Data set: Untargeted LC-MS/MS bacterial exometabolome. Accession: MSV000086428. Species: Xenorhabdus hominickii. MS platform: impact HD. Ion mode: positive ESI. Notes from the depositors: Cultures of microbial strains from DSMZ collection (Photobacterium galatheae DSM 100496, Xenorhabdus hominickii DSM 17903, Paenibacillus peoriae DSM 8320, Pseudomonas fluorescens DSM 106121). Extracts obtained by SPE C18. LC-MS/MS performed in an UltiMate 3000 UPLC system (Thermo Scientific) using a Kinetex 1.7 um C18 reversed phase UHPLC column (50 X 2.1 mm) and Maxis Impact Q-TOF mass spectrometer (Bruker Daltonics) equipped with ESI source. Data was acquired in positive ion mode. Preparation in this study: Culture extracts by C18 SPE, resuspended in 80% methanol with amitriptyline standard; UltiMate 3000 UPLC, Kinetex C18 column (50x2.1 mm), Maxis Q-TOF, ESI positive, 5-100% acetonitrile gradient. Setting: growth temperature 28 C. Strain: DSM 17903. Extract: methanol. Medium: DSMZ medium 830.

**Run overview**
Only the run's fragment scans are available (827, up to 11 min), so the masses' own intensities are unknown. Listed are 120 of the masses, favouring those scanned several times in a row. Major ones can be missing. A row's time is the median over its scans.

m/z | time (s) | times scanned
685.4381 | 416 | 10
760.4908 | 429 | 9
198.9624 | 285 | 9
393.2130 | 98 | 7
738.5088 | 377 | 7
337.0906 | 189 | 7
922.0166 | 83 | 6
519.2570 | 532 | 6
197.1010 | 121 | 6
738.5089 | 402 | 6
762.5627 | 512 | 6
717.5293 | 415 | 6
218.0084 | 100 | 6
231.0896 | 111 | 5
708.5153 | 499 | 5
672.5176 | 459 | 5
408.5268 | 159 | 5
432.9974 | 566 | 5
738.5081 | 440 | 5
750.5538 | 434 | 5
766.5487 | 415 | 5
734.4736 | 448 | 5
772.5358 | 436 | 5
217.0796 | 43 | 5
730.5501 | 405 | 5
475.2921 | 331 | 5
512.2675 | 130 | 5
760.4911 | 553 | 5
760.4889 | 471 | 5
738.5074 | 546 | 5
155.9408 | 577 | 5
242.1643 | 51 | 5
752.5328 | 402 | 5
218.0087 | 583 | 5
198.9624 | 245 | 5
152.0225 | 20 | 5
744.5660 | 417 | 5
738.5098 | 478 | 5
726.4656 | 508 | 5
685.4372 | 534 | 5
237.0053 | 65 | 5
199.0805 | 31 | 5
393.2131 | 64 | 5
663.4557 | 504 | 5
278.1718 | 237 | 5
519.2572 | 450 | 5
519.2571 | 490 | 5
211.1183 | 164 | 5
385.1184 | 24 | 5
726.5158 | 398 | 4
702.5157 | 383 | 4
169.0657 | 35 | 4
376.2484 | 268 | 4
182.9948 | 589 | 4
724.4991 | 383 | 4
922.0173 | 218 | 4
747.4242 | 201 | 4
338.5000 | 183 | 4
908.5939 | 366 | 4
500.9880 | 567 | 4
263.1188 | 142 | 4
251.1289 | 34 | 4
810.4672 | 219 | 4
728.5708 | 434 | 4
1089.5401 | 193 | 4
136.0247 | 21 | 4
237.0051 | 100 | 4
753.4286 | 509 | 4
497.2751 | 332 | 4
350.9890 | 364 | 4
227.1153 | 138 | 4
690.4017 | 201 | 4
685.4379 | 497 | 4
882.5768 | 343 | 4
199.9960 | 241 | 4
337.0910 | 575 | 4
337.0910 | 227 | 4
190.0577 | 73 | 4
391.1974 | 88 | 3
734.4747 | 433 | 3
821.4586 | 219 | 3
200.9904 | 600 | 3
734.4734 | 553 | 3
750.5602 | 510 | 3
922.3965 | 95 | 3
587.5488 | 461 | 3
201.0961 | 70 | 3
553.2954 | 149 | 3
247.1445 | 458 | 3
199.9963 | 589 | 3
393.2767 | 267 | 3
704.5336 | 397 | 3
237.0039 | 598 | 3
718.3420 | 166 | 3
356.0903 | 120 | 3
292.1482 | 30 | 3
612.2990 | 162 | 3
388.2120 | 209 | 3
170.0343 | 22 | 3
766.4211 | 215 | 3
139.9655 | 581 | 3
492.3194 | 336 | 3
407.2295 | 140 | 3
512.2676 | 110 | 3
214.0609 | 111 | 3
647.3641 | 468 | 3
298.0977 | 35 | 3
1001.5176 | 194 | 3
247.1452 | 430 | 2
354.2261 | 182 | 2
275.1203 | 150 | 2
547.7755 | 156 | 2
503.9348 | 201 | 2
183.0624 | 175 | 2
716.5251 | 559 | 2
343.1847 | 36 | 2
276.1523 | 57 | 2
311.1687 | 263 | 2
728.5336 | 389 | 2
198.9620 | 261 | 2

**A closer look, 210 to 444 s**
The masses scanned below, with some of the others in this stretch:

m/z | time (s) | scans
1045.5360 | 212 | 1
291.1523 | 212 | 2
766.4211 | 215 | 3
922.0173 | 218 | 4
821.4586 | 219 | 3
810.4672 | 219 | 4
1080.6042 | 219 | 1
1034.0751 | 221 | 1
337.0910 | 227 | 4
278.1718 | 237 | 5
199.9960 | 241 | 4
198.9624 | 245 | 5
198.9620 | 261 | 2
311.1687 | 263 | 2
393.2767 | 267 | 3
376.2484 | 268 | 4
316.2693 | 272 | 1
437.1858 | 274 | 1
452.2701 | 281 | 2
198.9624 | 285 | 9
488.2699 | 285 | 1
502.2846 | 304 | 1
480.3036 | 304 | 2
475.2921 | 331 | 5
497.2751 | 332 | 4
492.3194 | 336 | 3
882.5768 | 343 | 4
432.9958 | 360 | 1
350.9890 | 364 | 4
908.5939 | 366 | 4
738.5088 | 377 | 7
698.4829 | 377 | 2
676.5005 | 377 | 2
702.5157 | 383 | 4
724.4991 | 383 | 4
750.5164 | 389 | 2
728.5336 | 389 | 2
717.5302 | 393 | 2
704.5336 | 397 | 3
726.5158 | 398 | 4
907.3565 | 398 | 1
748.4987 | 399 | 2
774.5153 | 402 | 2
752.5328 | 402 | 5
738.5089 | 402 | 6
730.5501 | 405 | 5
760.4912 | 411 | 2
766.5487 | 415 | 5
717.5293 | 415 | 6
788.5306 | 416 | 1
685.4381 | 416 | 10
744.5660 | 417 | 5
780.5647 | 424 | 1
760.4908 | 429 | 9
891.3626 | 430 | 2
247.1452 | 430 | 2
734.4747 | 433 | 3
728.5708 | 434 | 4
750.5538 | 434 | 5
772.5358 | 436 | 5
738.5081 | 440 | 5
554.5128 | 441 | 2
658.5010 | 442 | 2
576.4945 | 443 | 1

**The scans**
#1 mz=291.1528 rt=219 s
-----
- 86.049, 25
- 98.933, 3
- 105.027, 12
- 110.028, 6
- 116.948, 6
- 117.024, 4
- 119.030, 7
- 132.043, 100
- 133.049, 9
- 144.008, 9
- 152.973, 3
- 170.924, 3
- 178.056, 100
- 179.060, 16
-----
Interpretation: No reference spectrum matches. Ranked ion formulas (unconfirmed): C16H23N2OS+ 0.20.

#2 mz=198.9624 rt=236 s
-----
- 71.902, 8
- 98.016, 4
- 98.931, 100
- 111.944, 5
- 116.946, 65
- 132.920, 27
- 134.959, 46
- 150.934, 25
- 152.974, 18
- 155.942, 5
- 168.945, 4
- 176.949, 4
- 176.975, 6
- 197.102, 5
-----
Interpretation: Likely inorganic or metal-containing ion.

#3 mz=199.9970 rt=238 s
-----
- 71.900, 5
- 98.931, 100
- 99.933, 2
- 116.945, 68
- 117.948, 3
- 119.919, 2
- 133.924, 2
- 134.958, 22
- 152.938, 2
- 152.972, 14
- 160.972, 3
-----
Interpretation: Likely inorganic or metal-containing ion.

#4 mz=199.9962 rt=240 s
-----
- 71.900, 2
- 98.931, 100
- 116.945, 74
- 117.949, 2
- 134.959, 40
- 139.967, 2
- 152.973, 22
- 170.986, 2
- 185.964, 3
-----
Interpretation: Likely inorganic or metal-containing ion.

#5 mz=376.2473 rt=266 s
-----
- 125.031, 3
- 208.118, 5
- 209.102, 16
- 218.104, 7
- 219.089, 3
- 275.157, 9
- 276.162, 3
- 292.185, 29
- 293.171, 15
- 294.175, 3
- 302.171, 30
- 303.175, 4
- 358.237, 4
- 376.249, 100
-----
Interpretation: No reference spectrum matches. Ranked ion formulas (unconfirmed): C17H34N3O6+ 0.14. Neutral losses: H2O to 358.237.

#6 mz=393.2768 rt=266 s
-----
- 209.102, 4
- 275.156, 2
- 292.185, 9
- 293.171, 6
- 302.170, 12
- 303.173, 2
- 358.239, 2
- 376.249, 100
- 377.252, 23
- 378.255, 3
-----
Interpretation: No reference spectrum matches. Ranked ion formulas (unconfirmed): C20H38N2NaO4+ 0.83; C19H41N2O4S+ 0.17. If right, neutral C20H38N2O4, [M+Na]+. Assuming C20H38N2NaO4+: peaks explained: 376.249 C20H35NNaO4+, 293.171 C15H26NaO4+. Neutral losses: NH3 to 376.249.

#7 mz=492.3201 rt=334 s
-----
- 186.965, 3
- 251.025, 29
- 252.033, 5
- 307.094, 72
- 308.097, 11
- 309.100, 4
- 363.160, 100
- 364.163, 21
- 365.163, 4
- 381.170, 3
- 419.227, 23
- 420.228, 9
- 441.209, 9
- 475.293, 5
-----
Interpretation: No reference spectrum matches. Ranked ion formulas (unconfirmed): C30H42N3O3+ 0.09.

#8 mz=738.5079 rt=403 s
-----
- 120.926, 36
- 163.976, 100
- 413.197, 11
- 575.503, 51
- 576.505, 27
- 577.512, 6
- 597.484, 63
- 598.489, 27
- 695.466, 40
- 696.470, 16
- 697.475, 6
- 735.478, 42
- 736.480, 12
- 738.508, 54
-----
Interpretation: Tentative composition C41H73NO8P+.

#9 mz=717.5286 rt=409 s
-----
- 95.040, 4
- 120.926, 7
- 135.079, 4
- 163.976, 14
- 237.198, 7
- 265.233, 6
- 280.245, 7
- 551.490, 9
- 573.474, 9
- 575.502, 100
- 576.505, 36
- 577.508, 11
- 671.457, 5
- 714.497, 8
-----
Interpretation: The ion is C39H75NO8P+. Class: Glycerophospholipids. The selected precursor is its M+1 isotope peak.

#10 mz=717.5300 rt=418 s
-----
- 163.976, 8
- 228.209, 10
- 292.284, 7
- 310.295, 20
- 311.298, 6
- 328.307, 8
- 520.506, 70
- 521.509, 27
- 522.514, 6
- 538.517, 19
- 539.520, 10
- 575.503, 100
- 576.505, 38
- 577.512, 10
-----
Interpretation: Probably PE 34:2, C39H74NO8P, as [M+H]+. The selected precursor is its M+1 isotope peak.

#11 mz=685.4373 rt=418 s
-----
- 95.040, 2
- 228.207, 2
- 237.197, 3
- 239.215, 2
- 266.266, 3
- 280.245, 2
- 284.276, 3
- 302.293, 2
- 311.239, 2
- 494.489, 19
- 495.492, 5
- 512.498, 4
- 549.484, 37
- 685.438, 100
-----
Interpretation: Tentative composition C42H63NaO4P+. This ion alone may not settle the call.

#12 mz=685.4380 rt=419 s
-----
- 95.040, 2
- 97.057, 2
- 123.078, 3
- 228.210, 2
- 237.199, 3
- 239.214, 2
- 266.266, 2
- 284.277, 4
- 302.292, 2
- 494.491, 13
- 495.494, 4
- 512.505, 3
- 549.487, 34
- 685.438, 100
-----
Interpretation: Tentative composition C42H63NaO4P+. This ion alone may not settle the call.

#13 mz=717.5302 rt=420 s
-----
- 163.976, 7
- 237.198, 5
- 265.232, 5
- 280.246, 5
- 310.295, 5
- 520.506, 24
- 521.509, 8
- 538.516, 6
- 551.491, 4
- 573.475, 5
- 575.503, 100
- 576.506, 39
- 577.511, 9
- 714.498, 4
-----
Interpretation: Probably PE 34:2, C39H74NO8P, as [M+H]+. The selected precursor is its M+1 isotope peak.

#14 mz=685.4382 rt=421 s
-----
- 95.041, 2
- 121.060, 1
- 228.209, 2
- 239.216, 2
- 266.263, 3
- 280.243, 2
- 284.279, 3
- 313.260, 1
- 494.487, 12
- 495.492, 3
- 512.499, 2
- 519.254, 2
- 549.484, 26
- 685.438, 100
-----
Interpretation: Tentative composition C42H63NaO4P+. This ion alone may not settle the call.

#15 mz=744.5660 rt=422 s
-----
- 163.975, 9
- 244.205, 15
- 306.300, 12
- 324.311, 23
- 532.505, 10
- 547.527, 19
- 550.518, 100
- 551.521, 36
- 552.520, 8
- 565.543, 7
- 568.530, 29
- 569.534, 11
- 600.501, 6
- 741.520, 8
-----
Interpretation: Tentative composition C41H78NO10+.
Peak formulas, by exact mass: 600.501 = C38H66NO4+; 568.530 = C35H70NO4+; 550.518 = C35H68NO3+; 547.527 = C40H67+; 532.505 = C35H66NO2+; 244.205 = C17H26N+

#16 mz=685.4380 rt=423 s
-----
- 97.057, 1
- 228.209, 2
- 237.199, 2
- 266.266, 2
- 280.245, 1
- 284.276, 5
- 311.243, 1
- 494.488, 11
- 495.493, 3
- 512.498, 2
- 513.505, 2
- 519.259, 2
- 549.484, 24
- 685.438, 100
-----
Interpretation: Tentative composition C42H63NaO4P+. This ion alone may not settle the call.

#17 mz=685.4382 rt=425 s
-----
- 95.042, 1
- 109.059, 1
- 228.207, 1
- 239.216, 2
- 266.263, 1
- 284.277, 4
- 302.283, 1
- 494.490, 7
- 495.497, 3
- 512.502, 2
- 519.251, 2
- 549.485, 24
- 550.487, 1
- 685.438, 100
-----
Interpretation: Tentative composition C42H63NaO4P+. This ion alone may not settle the call.

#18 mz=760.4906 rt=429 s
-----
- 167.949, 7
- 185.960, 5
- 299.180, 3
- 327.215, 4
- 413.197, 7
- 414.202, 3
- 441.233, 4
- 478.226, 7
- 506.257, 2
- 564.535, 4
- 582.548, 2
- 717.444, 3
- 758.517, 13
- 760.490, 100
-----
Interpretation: Tentative composition C41H72NNaO8P+. This scan alone may not settle the call.

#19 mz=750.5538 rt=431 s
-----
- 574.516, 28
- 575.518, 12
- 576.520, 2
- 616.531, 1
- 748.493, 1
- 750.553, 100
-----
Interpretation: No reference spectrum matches. Ranked ion formulas (unconfirmed): C43H76NO9+ 0.12. Neutral losses: C6H8O6 to 574.516.

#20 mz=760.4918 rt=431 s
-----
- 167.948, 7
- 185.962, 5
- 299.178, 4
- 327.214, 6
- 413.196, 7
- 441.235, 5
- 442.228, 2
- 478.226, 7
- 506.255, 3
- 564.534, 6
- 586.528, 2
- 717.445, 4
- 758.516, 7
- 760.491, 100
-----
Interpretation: Tentative composition C41H72NNaO8P+. This scan alone may not settle the call.

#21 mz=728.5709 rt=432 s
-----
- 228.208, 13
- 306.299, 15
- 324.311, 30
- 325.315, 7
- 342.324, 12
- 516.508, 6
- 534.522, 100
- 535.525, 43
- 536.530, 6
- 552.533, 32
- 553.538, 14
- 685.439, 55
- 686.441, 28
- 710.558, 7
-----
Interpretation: Tentative composition C41H78NO9+. Class: Sphingolipids.
Peak formulas, by exact mass: 710.558 = C41H76NO8+ (loss of H2O); 552.533 = C35H70NO3+; 534.522 = C35H68NO2+

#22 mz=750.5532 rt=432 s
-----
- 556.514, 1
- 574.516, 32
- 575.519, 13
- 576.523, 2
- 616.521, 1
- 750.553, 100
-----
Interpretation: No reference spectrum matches. Ranked ion formulas (unconfirmed): C43H76NO9+ 0.28. Neutral losses: C6H8O6 to 574.516.

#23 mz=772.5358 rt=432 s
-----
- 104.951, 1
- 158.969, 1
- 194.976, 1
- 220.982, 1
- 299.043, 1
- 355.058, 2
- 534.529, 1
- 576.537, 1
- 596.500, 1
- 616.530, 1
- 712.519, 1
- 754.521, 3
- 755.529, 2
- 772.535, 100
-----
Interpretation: Tentative composition C43H75NNaO9+.
Peak formulas, by exact mass: 772.535 = C43H75NNaO9+ precursor; 754.521 = C43H73NNaO8+ (loss of H2O); 712.519 = C43H70NO7+; 596.500 = C37H67NNaO3+; 534.529 = C35H68NO2+

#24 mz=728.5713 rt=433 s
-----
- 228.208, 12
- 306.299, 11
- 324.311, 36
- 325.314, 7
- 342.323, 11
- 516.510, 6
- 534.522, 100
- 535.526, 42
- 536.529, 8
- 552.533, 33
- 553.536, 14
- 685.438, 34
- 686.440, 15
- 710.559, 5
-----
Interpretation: Tentative composition C41H78NO9+. Class: Sphingolipids.
Peak formulas, by exact mass: 710.559 = C41H76NO8+ (loss of H2O); 552.533 = C35H70NO3+; 534.522 = C35H68NO2+; 516.510 = C35H66NO+

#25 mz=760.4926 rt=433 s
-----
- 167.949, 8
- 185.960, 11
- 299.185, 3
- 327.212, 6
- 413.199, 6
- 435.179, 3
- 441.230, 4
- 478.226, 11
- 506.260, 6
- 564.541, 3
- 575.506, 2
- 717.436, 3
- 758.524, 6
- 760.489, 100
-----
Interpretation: Tentatively the lipid PE 36:5 (C41H72NO8P, [M+Na]+). This scan alone may not settle the call.
Peak formulas, by exact mass: 760.489 = C41H72NNaO8P+ precursor; 506.260 = C25H42NNaO6P+

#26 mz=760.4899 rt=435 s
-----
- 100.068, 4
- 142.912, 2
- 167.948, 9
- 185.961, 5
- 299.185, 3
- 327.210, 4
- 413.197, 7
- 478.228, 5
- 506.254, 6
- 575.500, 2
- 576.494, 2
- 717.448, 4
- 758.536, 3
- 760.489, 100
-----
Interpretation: Tentative composition C41H72NNaO8P+. This scan alone may not settle the call.

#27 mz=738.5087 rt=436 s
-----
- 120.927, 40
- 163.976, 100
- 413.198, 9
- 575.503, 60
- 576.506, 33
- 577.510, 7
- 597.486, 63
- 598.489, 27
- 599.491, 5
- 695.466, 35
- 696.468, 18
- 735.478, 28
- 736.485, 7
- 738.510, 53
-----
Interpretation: Tentative composition C41H73NO8P+.

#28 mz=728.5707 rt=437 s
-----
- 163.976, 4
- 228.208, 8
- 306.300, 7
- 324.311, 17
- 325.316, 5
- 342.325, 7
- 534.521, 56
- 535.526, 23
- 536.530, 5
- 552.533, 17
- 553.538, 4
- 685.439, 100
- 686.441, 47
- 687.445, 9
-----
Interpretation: Tentative composition C41H78NO9+. Much of the strong signal is not assigned to this ion.

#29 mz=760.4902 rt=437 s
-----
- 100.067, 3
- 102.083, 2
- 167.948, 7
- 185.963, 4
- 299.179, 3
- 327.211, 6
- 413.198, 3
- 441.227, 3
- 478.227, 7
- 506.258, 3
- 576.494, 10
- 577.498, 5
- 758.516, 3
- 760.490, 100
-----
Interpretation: Tentatively the lipid PE 36:5 (C41H72NO8P, [M+Na]+).

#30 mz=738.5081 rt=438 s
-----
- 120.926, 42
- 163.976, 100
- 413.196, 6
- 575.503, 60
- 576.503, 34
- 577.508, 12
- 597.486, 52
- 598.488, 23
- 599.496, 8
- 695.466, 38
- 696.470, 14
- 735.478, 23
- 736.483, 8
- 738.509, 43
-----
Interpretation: Tentative composition C41H73NO8P+.

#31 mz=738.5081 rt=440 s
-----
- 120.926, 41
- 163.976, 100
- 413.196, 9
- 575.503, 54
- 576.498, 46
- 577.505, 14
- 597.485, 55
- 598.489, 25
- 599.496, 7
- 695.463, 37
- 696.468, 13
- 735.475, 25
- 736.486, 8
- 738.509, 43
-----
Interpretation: Tentative composition C41H73NO8P+.

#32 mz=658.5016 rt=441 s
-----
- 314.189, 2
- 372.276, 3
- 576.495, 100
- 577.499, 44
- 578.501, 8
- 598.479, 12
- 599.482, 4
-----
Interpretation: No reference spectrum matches. Ranked ion formulas (unconfirmed): C40H68NO6+ 0.09. Neutral losses: C2H4O2 to 598.479.

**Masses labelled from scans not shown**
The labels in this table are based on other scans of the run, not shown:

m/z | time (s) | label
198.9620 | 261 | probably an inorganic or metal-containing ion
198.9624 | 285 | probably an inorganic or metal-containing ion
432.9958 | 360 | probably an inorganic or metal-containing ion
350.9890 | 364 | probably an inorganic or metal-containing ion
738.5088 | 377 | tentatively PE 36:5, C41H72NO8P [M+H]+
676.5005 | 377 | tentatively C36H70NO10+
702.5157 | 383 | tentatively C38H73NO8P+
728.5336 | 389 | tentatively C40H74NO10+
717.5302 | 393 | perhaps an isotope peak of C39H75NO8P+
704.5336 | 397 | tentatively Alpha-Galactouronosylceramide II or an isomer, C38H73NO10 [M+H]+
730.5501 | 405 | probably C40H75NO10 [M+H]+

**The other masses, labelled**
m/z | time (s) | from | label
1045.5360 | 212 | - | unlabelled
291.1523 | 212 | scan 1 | unlabelled
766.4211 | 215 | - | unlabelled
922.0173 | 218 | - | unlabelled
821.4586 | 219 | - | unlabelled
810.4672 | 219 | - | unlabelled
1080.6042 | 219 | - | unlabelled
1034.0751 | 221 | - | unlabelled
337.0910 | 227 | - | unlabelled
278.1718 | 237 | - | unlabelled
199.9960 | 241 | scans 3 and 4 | probably an inorganic or metal-containing ion
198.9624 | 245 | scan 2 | probably an inorganic or metal-containing ion
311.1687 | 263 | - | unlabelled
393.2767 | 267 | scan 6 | unlabelled
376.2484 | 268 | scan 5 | unlabelled
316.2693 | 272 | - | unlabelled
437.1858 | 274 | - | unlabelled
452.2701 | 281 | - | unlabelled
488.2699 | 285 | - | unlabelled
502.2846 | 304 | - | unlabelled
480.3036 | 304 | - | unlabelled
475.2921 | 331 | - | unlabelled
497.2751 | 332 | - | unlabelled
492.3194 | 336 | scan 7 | unlabelled
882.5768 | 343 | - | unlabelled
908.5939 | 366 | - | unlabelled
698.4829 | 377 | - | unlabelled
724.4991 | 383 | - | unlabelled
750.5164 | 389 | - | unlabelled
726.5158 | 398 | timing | probably [M+Na]+ of the molecule that gives 704.5336 (tentatively Alpha-Galactouronosylceramide II or an isomer)
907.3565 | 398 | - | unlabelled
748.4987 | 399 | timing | probably [M+2Na-H]+ of the molecule that gives 704.5336 (tentatively Alpha-Galactouronosylceramide II or an isomer)
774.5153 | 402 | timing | probably [M+2Na-H]+ of the molecule that gives 730.5501 (C40H75NO10)
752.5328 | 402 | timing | probably [M+Na]+ of the molecule that gives 730.5501 (C40H75NO10)
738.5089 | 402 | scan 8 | tentatively C41H73NO8P+
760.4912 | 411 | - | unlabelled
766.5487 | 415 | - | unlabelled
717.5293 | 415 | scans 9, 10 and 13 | perhaps an isotope peak of C39H75NO8P+
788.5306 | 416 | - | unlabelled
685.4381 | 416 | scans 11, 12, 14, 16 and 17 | tentatively C42H63NaO4P+
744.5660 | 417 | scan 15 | tentatively C41H78NO10+
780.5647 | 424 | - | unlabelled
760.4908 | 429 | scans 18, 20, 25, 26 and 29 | tentatively PE 36:5, C41H72NO8P [M+Na]+
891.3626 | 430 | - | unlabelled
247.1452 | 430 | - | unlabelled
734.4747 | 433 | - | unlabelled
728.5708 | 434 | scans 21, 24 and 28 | tentatively C41H78NO9+
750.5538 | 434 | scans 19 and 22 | unlabelled
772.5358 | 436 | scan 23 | tentatively C43H75NNaO9+
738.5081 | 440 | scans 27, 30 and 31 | tentatively C41H73NO8P+
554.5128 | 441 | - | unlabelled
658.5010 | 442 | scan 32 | unlabelled
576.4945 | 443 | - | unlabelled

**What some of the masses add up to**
- At 397 s, 3 masses probably come from one molecule, tentatively Alpha-Galactouronosylceramide II or an isomer (C38H73NO10): 704.5336 [M+H]+, 726.5158 [M+Na]+ and 748.4987 [M+2Na-H]+.
- At 405 s, 3 masses probably come from one molecule, C40H75NO10: 730.5501 [M+H]+, 752.5328 [M+Na]+ and 774.5153 [M+2Na-H]+.